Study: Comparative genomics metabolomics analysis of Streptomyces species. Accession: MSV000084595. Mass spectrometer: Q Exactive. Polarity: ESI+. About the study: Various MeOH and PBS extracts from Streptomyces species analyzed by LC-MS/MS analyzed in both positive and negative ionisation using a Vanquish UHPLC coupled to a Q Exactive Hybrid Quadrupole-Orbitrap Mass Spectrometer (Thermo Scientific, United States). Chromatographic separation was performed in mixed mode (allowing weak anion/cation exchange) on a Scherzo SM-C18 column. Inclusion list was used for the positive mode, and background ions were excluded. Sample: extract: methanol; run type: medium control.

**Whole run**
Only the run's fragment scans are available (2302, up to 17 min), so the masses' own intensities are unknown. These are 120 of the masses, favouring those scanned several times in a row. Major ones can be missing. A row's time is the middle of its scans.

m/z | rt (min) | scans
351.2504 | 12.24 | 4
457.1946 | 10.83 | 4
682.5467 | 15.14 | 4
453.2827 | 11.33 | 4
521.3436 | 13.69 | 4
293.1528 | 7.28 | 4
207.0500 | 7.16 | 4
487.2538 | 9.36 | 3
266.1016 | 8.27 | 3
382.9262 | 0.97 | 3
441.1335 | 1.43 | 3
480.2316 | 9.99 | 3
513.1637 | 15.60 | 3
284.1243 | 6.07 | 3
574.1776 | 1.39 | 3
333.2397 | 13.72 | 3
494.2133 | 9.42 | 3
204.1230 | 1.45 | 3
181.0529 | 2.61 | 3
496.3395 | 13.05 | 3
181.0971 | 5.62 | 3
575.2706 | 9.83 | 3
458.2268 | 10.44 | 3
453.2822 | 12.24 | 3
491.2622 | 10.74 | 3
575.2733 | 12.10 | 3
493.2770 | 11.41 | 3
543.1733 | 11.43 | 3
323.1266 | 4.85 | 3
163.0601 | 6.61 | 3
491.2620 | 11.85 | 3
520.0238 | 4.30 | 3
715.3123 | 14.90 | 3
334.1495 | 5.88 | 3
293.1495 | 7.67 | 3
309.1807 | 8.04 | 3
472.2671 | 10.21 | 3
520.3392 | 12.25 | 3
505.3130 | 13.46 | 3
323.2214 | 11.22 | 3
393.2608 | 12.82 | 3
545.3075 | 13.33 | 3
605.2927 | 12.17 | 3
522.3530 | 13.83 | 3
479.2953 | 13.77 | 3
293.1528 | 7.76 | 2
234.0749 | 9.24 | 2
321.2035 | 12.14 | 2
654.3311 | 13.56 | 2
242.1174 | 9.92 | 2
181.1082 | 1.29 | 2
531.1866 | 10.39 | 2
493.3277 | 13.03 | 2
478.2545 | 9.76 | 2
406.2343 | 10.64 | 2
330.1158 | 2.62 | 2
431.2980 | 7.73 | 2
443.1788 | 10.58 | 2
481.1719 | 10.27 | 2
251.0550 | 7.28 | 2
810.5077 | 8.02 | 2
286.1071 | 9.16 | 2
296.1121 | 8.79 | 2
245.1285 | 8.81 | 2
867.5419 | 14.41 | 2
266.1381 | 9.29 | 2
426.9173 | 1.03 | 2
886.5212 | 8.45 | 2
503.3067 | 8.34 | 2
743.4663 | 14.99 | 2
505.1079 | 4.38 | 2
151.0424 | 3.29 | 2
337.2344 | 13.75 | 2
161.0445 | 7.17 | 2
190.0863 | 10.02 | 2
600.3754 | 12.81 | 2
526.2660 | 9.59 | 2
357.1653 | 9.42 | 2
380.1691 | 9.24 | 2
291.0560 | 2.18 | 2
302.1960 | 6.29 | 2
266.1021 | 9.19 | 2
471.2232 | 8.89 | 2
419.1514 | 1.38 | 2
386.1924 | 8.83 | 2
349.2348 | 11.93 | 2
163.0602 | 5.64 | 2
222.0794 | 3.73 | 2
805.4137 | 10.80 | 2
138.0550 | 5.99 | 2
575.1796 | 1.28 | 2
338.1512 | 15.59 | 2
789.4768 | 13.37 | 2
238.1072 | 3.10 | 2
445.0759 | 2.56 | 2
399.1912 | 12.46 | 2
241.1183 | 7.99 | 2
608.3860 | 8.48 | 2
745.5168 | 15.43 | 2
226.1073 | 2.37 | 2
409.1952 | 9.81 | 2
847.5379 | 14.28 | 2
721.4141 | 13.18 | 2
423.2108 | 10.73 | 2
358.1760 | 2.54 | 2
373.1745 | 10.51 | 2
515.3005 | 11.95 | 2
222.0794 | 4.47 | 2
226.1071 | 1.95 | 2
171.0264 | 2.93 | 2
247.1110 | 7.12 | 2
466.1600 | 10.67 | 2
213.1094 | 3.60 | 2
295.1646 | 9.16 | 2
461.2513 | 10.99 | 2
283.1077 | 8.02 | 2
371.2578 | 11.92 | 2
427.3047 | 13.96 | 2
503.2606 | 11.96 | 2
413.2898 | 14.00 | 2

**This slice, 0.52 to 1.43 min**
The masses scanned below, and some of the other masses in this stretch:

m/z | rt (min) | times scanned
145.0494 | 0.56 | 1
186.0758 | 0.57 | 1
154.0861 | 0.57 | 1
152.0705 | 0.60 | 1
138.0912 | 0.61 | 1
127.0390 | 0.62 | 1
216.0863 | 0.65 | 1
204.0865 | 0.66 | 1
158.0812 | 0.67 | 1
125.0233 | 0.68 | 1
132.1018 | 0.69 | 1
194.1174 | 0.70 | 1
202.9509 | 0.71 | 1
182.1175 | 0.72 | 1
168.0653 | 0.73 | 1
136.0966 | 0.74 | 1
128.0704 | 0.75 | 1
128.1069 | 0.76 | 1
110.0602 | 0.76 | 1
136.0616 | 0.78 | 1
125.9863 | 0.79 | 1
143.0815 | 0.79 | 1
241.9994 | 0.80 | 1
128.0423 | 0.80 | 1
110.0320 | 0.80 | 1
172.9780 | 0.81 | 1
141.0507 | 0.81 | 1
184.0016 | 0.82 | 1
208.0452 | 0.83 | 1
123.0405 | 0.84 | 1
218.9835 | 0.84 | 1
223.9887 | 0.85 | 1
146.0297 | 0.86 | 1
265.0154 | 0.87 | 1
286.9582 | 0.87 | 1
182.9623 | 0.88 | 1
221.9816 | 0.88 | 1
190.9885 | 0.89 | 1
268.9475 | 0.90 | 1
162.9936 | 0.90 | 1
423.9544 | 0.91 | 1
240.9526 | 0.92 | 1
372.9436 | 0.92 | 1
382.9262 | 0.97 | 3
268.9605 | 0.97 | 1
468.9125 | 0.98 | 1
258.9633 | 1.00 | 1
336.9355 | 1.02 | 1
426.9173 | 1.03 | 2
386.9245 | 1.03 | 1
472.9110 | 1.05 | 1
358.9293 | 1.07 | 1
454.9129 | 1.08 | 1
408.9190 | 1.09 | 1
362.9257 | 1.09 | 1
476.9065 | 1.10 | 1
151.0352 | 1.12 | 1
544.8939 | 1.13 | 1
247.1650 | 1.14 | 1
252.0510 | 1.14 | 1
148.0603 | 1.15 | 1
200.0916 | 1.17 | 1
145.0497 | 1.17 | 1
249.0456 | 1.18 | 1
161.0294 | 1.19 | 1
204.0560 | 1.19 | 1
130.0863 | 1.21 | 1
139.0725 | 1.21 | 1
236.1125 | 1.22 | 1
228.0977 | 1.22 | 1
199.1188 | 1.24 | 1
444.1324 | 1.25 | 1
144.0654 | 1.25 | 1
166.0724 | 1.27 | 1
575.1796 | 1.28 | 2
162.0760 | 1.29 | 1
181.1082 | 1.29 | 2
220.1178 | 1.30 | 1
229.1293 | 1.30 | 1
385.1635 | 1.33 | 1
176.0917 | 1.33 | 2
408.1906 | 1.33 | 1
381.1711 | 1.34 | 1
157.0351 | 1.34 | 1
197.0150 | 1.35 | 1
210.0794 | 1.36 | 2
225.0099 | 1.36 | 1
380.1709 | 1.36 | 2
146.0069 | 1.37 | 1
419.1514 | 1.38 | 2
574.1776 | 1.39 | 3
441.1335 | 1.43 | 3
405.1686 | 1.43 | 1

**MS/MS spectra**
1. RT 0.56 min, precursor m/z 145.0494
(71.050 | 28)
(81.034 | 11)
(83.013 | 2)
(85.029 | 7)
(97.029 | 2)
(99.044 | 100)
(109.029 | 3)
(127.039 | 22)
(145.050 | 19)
Ion formula C6H9O4+; adduct and structure open.
Peak formulas, by exact mass:
  71.050 C4H7O+ loss of C2H2O3
  81.034 C5H5O+ loss of CH2O2 + H2O
  85.029 C4H5O2+ loss of C2H4O2
  99.044 C5H7O2+ loss of CH2O2
  127.039 C6H7O3+ loss of H2O
  145.050 C6H9O4+ (precursor)

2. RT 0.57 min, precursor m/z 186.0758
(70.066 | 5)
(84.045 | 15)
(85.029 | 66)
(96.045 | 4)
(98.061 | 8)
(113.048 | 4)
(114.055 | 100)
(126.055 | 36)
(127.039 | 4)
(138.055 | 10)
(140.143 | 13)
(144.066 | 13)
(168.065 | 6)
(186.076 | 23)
Ion formula C8H12NO4+; adduct and structure open.
Peak formulas, by exact mass:
  70.066 C4H8N+ loss of C4H4O4
  84.045 C4H6NO+ loss of C4H6O3
  85.029 C4H5O2+ loss of C4H7NO2
  96.045 C5H6NO+ loss of C3H6O3
  98.061 C5H8NO+ loss of C3H4O3
  114.055 C5H8NO2+ loss of C3H4O2
  126.055 C6H8NO2+ loss of C2H4O2
  138.055 C7H8NO2+ loss of CH4O2
  144.066 C6H10NO3+ loss of C2H2O
  168.065 C8H10NO3+ loss of H2O
  186.076 C8H12NO4+ (precursor)

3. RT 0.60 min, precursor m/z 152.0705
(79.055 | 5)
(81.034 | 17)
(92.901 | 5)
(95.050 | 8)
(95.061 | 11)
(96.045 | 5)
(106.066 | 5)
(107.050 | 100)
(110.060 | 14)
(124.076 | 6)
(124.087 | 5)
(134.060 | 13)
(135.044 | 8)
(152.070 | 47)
Ion formula C8H10NO2+; adduct and structure open.
Peak formulas, by exact mass:
  79.055 C6H7+ loss of C2H3NO2
  81.034 C5H5O+ loss of C3H5NO
  95.050 C6H7O+ loss of C2H3NO
  96.045 C5H6NO+ loss of C3H4O
  106.066 C7H8N+ loss of CH2O2
  107.050 C7H7O+ loss of CH3NO
  110.060 C6H8NO+ loss of C2H2O
  124.076 C7H10NO+ loss of CO
  134.060 C8H8NO+ loss of H2O
  135.044 C8H7O2+ loss of NH3
  152.070 C8H10NO2+ (precursor)

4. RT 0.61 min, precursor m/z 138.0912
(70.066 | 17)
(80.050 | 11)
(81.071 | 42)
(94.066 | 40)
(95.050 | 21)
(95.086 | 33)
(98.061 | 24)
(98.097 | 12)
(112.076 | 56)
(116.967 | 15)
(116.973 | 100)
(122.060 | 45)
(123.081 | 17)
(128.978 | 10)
Ion formula C8H12NO+; adduct and structure open.
Peak formulas, by exact mass:
  70.066 C4H8N+ loss of C4H4O
  80.050 C5H6N+ loss of C3H6O
  81.071 C6H9+ loss of C2H3NO
  94.066 C6H8N+ loss of C2H4O
  95.050 C6H7O+ loss of C2H5N
  95.086 C7H11+ loss of HNCO
  98.061 C5H8NO+ loss of C3H4
  112.076 C6H10NO+ loss of C2H2
  122.060 C7H8NO+ loss of CH4

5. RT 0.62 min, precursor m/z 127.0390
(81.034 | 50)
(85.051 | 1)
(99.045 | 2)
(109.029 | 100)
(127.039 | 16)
Ion formula C6H7O3+; adduct and structure open.
Peak formulas, by exact mass:
  81.034 C5H5O+ loss of CH2O2
  109.029 C6H5O2+ loss of H2O
  127.039 C6H7O3+ (precursor)

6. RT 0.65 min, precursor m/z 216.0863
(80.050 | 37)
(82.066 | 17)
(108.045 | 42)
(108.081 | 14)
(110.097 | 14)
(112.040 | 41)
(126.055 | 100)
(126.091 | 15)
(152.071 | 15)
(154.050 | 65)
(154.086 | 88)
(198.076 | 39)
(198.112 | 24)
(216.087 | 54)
Ion formula C9H14NO5+; adduct and structure open.
Peak formulas, by exact mass:
  80.050 C5H6N+ loss of C4H8O5
  82.066 C5H8N+ loss of C4H6O5
  108.045 C6H6NO+ loss of C3H8O4
  108.081 C7H10N+ loss of C2H4O5
  110.097 C7H12N+ loss of C2H2O5
  112.040 C5H6NO2+ loss of C4H8O3
  126.055 C6H8NO2+ loss of C3H6O3
  126.091 C7H12NO+ loss of C2H2O4
  152.071 C8H10NO2+ loss of CH2O2 + H2O
  154.050 C7H8NO3+ loss of C2H6O2
  154.086 C8H12NO2+ loss of CH2O3
  198.076 C9H12NO4+ loss of H2O
  216.087 C9H14NO5+ (precursor)

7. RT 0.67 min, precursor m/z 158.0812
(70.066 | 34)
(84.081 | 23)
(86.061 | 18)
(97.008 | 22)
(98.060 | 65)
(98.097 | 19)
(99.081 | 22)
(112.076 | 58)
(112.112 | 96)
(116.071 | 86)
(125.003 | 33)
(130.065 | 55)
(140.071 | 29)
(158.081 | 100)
Ion formula C7H12NO3+; adduct and structure open.
Chance of each structure for C7H11NO3 [M+H]+:
  Paramethadione, CCC1(C)OC(=O)N(C)C1=O (0.06)
  N-Acetyl-g-hydroxyvaline lactone, CC(=O)NC1C(=O)OCC1C (0.04)
  N-acetylproline, CC(=O)N1CCCC1C(=O)O (0.03)
  something else (0.87)
Peak formulas, by exact mass:
  70.066 C4H8N+ loss of C3H4O3
  84.081 C5H10N+ loss of C2H2O3
  86.061 C4H8NO+ loss of C3H4O2
  98.060 C5H8NO+ loss of C2H4O2
  99.081 C6H11O+ loss of CHNO2
  112.076 C6H10NO+ loss of CH2O2
  116.071 C5H10NO2+ loss of C2H2O
  140.071 C7H10NO2+ loss of H2O
  158.081 C7H12NO3+ (precursor)

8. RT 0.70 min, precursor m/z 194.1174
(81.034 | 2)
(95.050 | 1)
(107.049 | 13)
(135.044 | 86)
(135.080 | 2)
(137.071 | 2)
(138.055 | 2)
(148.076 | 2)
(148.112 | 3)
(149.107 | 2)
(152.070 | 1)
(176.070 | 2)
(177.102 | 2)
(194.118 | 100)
Ion formula C11H16NO2+; adduct and structure open.
Peak formulas, by exact mass:
  107.049 C7H7O+ loss of C4H9NO
  135.044 C8H7O2+ loss of C3H9N
  194.118 C11H16NO2+ (precursor)

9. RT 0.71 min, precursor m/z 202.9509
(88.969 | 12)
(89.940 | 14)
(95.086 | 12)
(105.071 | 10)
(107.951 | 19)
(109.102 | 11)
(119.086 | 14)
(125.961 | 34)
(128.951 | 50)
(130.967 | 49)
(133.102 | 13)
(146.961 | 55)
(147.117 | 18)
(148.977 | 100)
Reads as iron adduct ion (FeC4H5NO5+).

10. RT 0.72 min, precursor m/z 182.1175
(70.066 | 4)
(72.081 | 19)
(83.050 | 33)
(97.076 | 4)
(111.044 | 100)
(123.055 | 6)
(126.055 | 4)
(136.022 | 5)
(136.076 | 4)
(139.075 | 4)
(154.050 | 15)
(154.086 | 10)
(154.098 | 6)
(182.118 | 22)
C10H16NO2+; most likely C10H15NO2 as [M+H]+. No structure assigned.
Chance of each structure for C10H15NO2 [M+H]+:
  5-(1-Pyrrolidinylmethyl)-2-furanmethanol, OCc1ccc(CN2CCCC2)o1 (0.09)
  [5-[(but-3-enylamino)methyl]furan-2-yl]methanol, C=CCCNCc1ccc(CO)o1 (0.09)
  something else (0.82)
Peak formulas, by exact mass:
  72.081 C4H10N+ loss of C6H6O2
  83.050 C5H7O+ loss of C5H9NO
  111.044 C6H7O2+ loss of C4H9N
  136.076 C8H10NO+ loss of C2H6O
  139.075 C8H11O2+ loss of C2H5N
  154.086 C8H12NO2+ loss of C2H4
  182.118 C10H16NO2+ (precursor)

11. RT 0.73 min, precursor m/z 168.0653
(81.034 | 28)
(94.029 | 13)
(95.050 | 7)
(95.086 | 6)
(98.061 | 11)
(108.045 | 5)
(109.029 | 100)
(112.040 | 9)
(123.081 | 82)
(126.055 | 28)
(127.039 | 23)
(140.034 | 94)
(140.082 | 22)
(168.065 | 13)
Ion formula C8H10NO3+; adduct and structure open.
Peak formulas, by exact mass:
  81.034 C5H5O+ loss of C3H5NO2
  94.029 C5H4NO+ loss of C3H6O2
  95.050 C6H7O+ loss of C2H3NO2
  98.061 C5H8NO+ loss of C3H2O2
  108.045 C6H6NO+ loss of C2H4O2
  109.029 C6H5O2+ loss of C2H5NO
  112.040 C5H6NO2+ loss of C3H4O
  126.055 C6H8NO2+ loss of C2H2O
  127.039 C6H7O3+ loss of C2H3N
  140.034 C6H6NO3+ loss of C2H4
  168.065 C8H10NO3+ (precursor)

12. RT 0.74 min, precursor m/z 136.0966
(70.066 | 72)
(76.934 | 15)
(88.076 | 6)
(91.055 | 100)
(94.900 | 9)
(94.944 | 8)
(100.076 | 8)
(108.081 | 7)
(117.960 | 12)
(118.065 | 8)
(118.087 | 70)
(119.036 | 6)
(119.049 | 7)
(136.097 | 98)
Precursor loses H2O to 118.087. Small ions: 118.087 C5H12NO2+, 88.076 C4H10NO+.

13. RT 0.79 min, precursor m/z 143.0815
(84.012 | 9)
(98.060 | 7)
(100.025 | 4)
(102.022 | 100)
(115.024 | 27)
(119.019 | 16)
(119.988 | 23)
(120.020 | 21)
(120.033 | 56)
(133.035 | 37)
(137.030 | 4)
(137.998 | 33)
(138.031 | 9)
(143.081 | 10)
C6H11N2O2+; most likely C6H10N2O2 as [M+H]+. No structure assigned. Much of the strong signal is not assigned to this ion.

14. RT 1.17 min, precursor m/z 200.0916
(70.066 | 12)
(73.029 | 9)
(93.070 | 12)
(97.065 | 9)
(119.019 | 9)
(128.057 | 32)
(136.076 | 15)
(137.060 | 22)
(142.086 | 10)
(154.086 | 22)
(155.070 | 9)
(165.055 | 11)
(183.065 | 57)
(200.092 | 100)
Ion formula C9H14NO4+; adduct and structure open.
Chance of each structure for C9H10O4 [M+NH4]+:
  Hydroxyphenyllactic acid, O=C(O)C(O)Cc1ccc(O)cc1 (0.12)
  something else (0.88)
Peak formulas, by exact mass:
  70.066 C4H8N+ loss of C5H6O4
  73.029 C3H5O2+ loss of C6H9NO2
  93.070 C7H9+ loss of C2H5NO4
  97.065 C6H9O+ loss of C3H5NO3
  136.076 C8H10NO+ loss of CH2O2 + H2O
  137.060 C8H9O2+ loss of CH5NO2
  142.086 C7H12NO2+ loss of C2H2O2
  154.086 C8H12NO2+ loss of CH2O2
  155.070 C8H11O3+ loss of CH3NO
  165.055 C9H9O3+ loss of H2O + NH3
  183.065 C9H11O4+ loss of NH3
  200.092 C9H14NO4+ (precursor)

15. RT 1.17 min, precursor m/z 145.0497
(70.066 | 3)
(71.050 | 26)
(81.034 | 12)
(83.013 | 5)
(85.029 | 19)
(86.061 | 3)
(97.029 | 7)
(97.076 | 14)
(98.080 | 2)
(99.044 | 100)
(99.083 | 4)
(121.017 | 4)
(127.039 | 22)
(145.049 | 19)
Ion formula C6H9O4+; adduct and structure open.
Peak formulas, by exact mass:
  71.050 C4H7O+ loss of C2H2O3
  81.034 C5H5O+ loss of CH2O2 + H2O
  83.013 C4H3O2+ loss of C2H6O2
  85.029 C4H5O2+ loss of C2H4O2
  97.029 C5H5O2+ loss of CH4O2
  99.044 C5H7O2+ loss of CH2O2
  127.039 C6H7O3+ loss of H2O
  145.049 C6H9O4+ (precursor)

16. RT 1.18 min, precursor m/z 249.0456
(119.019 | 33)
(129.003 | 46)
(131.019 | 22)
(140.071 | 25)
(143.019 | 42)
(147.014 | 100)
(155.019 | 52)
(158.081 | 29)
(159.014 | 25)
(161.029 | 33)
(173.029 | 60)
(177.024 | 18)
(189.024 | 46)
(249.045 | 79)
Precursor loses C2H4O2 to 189.024.

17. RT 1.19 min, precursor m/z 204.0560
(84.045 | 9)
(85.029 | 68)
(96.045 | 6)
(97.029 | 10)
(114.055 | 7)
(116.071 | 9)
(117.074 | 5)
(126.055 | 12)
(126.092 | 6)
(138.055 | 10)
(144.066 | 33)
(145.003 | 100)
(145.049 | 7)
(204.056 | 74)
Small ions: 144.066 C6H10NO3+, 126.092 C7H12NO+, 126.055 C6H8NO2+, 85.029 C4H5O2+, 84.045 C4H6NO+.

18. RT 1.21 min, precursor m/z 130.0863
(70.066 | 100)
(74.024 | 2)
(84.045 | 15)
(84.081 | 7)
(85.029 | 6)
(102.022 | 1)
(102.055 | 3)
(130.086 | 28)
Ion formula C6H12NO2+; adduct and structure open.
Chance of each structure for C6H11NO2 [M+H]+:
  O=C(O)CC1CCCN1 (0.11)
  something else (0.89)
Peak formulas, by exact mass:
  70.066 C4H8N+ loss of C2H4O2
  84.045 C4H6NO+ loss of C2H6O
  84.081 C5H10N+ loss of CH2O2
  85.029 C4H5O2+ loss of C2H7N
  130.086 C6H12NO2+ (precursor)

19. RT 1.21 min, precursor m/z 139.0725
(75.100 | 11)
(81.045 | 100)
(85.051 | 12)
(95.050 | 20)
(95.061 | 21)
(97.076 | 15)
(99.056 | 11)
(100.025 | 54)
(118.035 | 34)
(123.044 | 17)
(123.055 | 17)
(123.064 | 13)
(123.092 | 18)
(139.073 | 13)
Ion formula probably C4H7N6+. May be an in-source fragment. Much of the strong signal is not assigned to this ion.

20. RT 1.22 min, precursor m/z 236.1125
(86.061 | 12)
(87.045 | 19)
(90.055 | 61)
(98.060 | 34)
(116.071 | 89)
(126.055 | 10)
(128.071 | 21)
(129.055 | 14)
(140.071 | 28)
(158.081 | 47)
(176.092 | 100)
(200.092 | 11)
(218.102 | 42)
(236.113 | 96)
C9H18NO6+; most likely C9H17NO6 as [M+H]+. No structure assigned. Class: Carboxylic acids and derivatives.
Peak formulas, by exact mass:
  86.061 C4H8NO+ loss of C5H10O5
  87.045 C4H7O2+ loss of C5H11NO4
  90.055 C3H8NO2+ loss of C6H10O4
  98.060 C5H8NO+ loss of C4H10O5
  116.071 C5H10NO2+ loss of C4H8O4
  126.055 C6H8NO2+
  128.071 C6H10NO2+ loss of C3H8O4
  129.055 C6H9O3+ loss of C3H9NO3
  140.071 C7H10NO2+
  158.081 C7H12NO3+ loss of C2H6O3
  176.092 C7H14NO4+ loss of C2H4O2
  200.092 C9H14NO4+ loss of 2 H2O
  218.102 C9H16NO5+ loss of H2O
  236.113 C9H18NO6+ (precursor)

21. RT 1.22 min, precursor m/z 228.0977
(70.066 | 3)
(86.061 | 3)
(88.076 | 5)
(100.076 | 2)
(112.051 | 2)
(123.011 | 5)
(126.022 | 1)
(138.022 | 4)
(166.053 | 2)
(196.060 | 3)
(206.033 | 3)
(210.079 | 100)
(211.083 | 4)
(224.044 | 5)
Ion formula C9H14N3O4+; adduct and structure open. This scan alone may not settle the call. Much of the strong signal is not assigned to this ion.

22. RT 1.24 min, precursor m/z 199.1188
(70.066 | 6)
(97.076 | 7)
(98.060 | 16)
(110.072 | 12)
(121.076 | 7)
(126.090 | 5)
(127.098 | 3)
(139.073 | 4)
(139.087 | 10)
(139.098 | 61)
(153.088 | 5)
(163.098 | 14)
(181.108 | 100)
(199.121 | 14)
C8H15N4O2+; most likely C8H14N4O2 as [M+H]+. No structure assigned.
Peak formulas, by exact mass:
  70.066 C4H8N+ loss of C4H7N3O2
  97.076 C5H9N2+ loss of C3H6N2O2
  98.060 C5H8NO+ loss of C3H7N3O
  110.072 C5H8N3+ loss of C3H7NO2
  121.076 C7H9N2+ loss of CH6N2O2
  139.087 C7H11N2O+ loss of CH4N2O
  139.098 C6H11N4+ loss of C2H4O2
  163.098 C8H11N4+ loss of 2 H2O
  181.108 C8H13N4O+ loss of H2O
  199.121 C8H15N4O2+ (precursor)

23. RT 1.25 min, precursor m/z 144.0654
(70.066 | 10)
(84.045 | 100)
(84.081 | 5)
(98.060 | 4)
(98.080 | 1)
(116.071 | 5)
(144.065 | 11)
Ion formula C6H10NO3+; adduct and structure open. May be an in-source fragment.
Peak formulas, by exact mass:
  70.066 C4H8N+ loss of C2H2O3
  84.045 C4H6NO+ loss of C2H4O2
  116.071 C5H10NO2+ loss of CO
  144.065 C6H10NO3+ (precursor)

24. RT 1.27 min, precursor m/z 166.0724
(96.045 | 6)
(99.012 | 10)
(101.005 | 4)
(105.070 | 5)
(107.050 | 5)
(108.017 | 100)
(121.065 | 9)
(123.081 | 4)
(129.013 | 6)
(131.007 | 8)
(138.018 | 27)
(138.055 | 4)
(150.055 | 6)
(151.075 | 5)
Ion formula probably C6H8N5O+. This ion alone may not settle the call. Much of the strong signal is not assigned to this ion.

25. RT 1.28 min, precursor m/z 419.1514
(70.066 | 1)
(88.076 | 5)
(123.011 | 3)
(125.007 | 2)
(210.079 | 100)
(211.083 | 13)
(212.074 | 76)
Ion formula C14H31N2O8S2+; adduct and structure open. Class: Oxazinanes.
Peak formulas, by exact mass:
  88.076 C4H10NO+
  210.079 C7H16NO4S+
  212.074 C10H14NO2S+

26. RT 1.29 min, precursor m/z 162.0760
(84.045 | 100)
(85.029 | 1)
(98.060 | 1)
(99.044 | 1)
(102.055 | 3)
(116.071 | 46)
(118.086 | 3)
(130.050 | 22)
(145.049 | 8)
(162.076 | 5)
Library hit: Glutamic acid gamma methyl ester; C6H11NO4; [M+H]+; COC(=O)CCC(N)C(=O)O.
Peak formulas, by exact mass:
  84.045 C4H6NO+ loss of C2H6O3
  85.029 C4H5O2+ loss of C2H7NO2
  98.060 C5H8NO+ loss of CH2O2 + H2O
  99.044 C5H7O2+ loss of CH5NO2
  102.055 C4H8NO2+ loss of C2H4O2
  116.071 C5H10NO2+ loss of CH2O2
  130.050 C5H8NO3+ loss of CH4O
  145.049 C6H9O4+ loss of NH3
  162.076 C6H12NO4+ (precursor)

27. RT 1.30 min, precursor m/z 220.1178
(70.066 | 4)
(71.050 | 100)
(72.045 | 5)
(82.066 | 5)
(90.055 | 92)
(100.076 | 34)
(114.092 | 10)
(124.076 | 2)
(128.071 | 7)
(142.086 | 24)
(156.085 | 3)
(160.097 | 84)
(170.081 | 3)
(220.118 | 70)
C9H18NO5+; most likely C9H17NO5 as [M+H]+. No structure assigned.
Chance of each structure for C9H17NO5 [M+H]+:
  pantothenic acid, CC(C)(CO)C(O)C(=O)NCCC(=O)O (0.27)
  something else (0.73)
Peak formulas, by exact mass:
  70.066 C4H8N+ loss of C5H10O5
  71.050 C4H7O+ loss of C5H11NO4
  72.045 C3H6NO+ loss of C6H12O4
  82.066 C5H8N+ loss of C4H10O5
  90.055 C3H8NO2+ loss of C6H10O3
  100.076 C5H10NO+ loss of C4H8O4
  114.092 C6H12NO+ loss of C3H6O4
  128.071 C6H10NO2+ loss of C3H8O3
  142.086 C7H12NO2+ loss of C2H6O3
  160.097 C7H14NO3+ loss of C2H4O2
  220.118 C9H18NO5+ (precursor)

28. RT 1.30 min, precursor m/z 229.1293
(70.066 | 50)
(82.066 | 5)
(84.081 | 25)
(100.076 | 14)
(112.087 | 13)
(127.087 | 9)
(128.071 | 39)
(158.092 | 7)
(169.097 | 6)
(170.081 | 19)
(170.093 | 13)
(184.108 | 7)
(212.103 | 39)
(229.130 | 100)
C9H17N4O3+; most likely C9H16N4O3 as [M+H]+. No structure assigned. Class: Carboxylic acids and derivatives.
Peak formulas, by exact mass:
  70.066 C4H8N+ loss of C5H9N3O3
  82.066 C5H8N+ loss of C4H9N3O3
  84.081 C5H10N+ loss of C4H7N3O3
  100.076 C5H10NO+ loss of C4H7N3O2
  112.087 C5H10N3+ loss of C4H7NO3
  127.087 C6H11N2O+ loss of C3H6N2O2
  128.071 C6H10NO2+ loss of C3H7N3O
  158.092 C6H12N3O2+ loss of C3H5NO
  169.097 C8H13N2O2+ loss of CH4N2O
  170.081 C8H12NO3+ loss of CH5N3
  170.093 C7H12N3O2+ loss of C2H5NO
  184.108 C8H14N3O2+ loss of CH3NO
  212.103 C9H14N3O3+ loss of NH3
  229.130 C9H17N4O3+ (precursor)

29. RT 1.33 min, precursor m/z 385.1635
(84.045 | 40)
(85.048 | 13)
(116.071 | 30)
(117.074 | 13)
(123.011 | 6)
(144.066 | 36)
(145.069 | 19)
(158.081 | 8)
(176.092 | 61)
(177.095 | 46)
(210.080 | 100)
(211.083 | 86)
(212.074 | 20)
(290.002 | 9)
Small ions: 158.081 C7H12NO3+, 144.066 C6H10NO3+, 116.071 C5H10NO2+, 84.045 C4H6NO+. Commonly read as 84.045 (glutamate or glutamine fragment), though other structures fit.

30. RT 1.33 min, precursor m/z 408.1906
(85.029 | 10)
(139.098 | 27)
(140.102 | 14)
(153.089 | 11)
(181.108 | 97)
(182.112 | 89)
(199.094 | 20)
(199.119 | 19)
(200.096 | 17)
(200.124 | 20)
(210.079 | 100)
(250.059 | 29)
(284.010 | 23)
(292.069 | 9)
Small ions: 139.098 C6H11N4+, 85.029 C4H5O2+.

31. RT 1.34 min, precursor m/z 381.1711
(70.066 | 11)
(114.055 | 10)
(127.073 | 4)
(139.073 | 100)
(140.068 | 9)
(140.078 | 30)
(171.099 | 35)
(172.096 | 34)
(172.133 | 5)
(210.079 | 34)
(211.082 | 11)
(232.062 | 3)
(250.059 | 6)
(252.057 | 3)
Small ions: 172.133 C9H18NO2+, 114.055 C5H8NO2+.

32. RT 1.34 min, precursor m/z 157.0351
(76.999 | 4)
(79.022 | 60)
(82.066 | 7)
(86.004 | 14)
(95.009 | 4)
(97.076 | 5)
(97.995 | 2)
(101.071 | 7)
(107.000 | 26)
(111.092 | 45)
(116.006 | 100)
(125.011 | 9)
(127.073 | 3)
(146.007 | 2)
Ion formula C4H13O2S2+; adduct and structure open. This scan alone may not settle the call. Much of the strong signal is not assigned to this ion.

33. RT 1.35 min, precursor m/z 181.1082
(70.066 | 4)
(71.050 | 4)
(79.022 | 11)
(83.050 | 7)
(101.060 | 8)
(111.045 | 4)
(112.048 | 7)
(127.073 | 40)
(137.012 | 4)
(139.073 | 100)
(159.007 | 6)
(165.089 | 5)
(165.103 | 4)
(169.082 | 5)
Appears at about the same time as scan 22, and together they fit one molecule, C8H14N4O2, as [M+H]+ there and [M+H-H2O]+ here. The ion is then C8H13N4O+.

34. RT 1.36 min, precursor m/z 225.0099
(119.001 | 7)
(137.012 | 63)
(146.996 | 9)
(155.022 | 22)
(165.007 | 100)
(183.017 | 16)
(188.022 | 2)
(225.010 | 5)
Ion formula probably C7H10KN2O2S+.
Peak formulas, by exact mass:
  119.001 C4H4KN2+ loss of C3H6O2S
  137.012 C4H6KN2O+ loss of C3H4OS
  146.996 C5H4KN2O+ loss of C2H6OS
  155.022 C4H8KN2O2+ loss of C3H2S
  165.007 C5H6KN2O2+ loss of C2H4S
  225.010 C7H10KN2O2S+ (precursor)

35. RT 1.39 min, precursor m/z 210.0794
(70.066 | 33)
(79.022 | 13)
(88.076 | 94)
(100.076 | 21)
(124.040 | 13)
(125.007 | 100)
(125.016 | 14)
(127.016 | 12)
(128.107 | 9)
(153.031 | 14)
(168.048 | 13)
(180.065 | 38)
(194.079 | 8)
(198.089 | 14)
Ion formula probably C7H16NO4S+.

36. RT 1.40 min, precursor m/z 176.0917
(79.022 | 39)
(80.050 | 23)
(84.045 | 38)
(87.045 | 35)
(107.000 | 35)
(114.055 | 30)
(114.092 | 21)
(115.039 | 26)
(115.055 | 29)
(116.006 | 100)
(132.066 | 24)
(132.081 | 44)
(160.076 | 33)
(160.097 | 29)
C7H14NO4+; most likely C7H13NO4 as [M+H]+. No structure assigned. Much of the strong signal is not assigned to this ion.

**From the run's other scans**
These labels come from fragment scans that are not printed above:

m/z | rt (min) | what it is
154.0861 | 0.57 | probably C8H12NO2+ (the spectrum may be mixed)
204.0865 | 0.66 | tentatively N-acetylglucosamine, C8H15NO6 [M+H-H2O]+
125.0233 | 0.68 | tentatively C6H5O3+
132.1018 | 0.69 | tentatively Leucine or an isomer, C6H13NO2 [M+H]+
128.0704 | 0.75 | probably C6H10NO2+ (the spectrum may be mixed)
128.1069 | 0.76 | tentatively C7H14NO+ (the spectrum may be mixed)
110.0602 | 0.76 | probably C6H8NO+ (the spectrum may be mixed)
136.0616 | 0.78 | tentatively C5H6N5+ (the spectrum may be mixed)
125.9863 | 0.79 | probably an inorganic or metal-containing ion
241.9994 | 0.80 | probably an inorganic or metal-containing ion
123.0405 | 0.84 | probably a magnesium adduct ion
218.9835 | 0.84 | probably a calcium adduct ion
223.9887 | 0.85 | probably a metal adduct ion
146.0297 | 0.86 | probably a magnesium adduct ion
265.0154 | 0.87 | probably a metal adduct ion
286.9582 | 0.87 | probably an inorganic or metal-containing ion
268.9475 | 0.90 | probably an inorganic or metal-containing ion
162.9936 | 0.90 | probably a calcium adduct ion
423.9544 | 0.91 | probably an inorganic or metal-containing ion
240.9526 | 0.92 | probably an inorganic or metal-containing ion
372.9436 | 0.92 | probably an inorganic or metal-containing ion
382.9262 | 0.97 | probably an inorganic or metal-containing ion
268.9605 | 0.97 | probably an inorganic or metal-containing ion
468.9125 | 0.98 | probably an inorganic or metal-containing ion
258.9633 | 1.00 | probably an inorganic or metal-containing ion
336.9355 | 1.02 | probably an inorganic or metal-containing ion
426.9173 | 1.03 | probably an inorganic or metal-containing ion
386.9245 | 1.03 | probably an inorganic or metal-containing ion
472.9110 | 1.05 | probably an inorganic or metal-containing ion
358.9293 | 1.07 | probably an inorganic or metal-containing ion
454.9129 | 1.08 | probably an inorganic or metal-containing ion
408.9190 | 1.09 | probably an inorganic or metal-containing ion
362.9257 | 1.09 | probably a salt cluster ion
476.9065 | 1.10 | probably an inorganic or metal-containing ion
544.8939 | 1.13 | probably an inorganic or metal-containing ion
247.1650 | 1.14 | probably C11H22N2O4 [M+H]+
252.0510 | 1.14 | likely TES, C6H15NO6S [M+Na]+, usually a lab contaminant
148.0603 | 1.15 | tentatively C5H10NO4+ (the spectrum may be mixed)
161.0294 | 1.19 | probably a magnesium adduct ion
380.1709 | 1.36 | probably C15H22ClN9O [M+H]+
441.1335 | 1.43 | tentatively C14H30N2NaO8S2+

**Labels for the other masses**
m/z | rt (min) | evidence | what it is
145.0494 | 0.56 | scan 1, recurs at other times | C6H9O4+ (perhaps background, or a peak's tail)
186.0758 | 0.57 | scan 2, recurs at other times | C8H12NO4+ (perhaps background, or a peak's tail)
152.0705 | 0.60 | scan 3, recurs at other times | C8H10NO2+ (perhaps background, or a peak's tail)
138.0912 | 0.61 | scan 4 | C8H12NO+
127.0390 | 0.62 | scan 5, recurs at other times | C6H7O3+ (perhaps background, or a peak's tail)
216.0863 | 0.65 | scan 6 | C9H14NO5+
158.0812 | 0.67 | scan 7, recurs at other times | C7H12NO3+ (perhaps background, or a peak's tail)
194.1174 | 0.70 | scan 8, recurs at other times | C11H16NO2+ (perhaps background, or a peak's tail)
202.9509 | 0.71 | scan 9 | probably an iron adduct ion
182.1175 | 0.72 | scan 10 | probably C10H15NO2 [M+H]+
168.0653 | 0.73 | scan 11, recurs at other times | C8H10NO3+ (perhaps background, or a peak's tail)
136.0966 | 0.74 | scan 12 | unassigned
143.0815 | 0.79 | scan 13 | probably C6H10N2O2 [M+H]+ (the spectrum may be mixed)
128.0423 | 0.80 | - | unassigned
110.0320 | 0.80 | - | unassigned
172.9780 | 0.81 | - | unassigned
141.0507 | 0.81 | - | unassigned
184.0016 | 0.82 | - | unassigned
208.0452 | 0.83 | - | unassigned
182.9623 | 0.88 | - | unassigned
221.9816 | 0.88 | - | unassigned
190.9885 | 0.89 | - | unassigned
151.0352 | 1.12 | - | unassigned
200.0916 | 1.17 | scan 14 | C9H14NO4+
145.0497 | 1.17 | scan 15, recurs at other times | C6H9O4+ (perhaps background, or a peak's tail)
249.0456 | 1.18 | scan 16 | unassigned
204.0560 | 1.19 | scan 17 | unassigned
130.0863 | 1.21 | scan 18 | C6H12NO2+
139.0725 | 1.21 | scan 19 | tentatively C4H7N6+ (the spectrum may be mixed)
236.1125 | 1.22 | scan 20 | probably C9H17NO6 [M+H]+
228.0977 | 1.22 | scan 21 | probably C9H14N3O4+ (the spectrum may be mixed)
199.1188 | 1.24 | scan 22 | probably C8H14N4O2 [M+H]+
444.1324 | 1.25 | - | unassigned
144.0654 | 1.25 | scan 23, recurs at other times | C6H10NO3+ (perhaps background, or a peak's tail)
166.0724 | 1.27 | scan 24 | tentatively C6H8N5O+ (the spectrum may be mixed)
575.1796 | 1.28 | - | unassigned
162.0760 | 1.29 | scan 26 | putatively Glutamic acid gamma methyl ester, C6H11NO4 [M+H]+
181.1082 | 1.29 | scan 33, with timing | probably [M+H-H2O]+ of the molecule that gives 199.1188 (C8H14N4O2)
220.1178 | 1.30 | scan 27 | probably C9H17NO5 [M+H]+
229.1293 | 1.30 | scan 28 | probably C9H16N4O3 [M+H]+
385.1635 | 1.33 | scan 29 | unassigned
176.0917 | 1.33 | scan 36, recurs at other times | probably C7H13NO4 [M+H]+ (the spectrum may be mixed) (perhaps background, or a peak's tail)
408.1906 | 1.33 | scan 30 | unassigned
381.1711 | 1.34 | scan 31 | unassigned
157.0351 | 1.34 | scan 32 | probably C4H13O2S2+ (the spectrum may be mixed)
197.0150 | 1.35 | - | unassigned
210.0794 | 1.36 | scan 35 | tentatively C7H16NO4S+
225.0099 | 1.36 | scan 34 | tentatively C7H10KN2O2S+
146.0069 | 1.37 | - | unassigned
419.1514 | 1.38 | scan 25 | C14H31N2O8S2+
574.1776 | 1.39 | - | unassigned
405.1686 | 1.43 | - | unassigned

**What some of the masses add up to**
- At 1.24 min, 2 masses probably come from one molecule, C8H14N4O2: 199.1188 [M+H]+ and 181.1082 [M+H-H2O]+.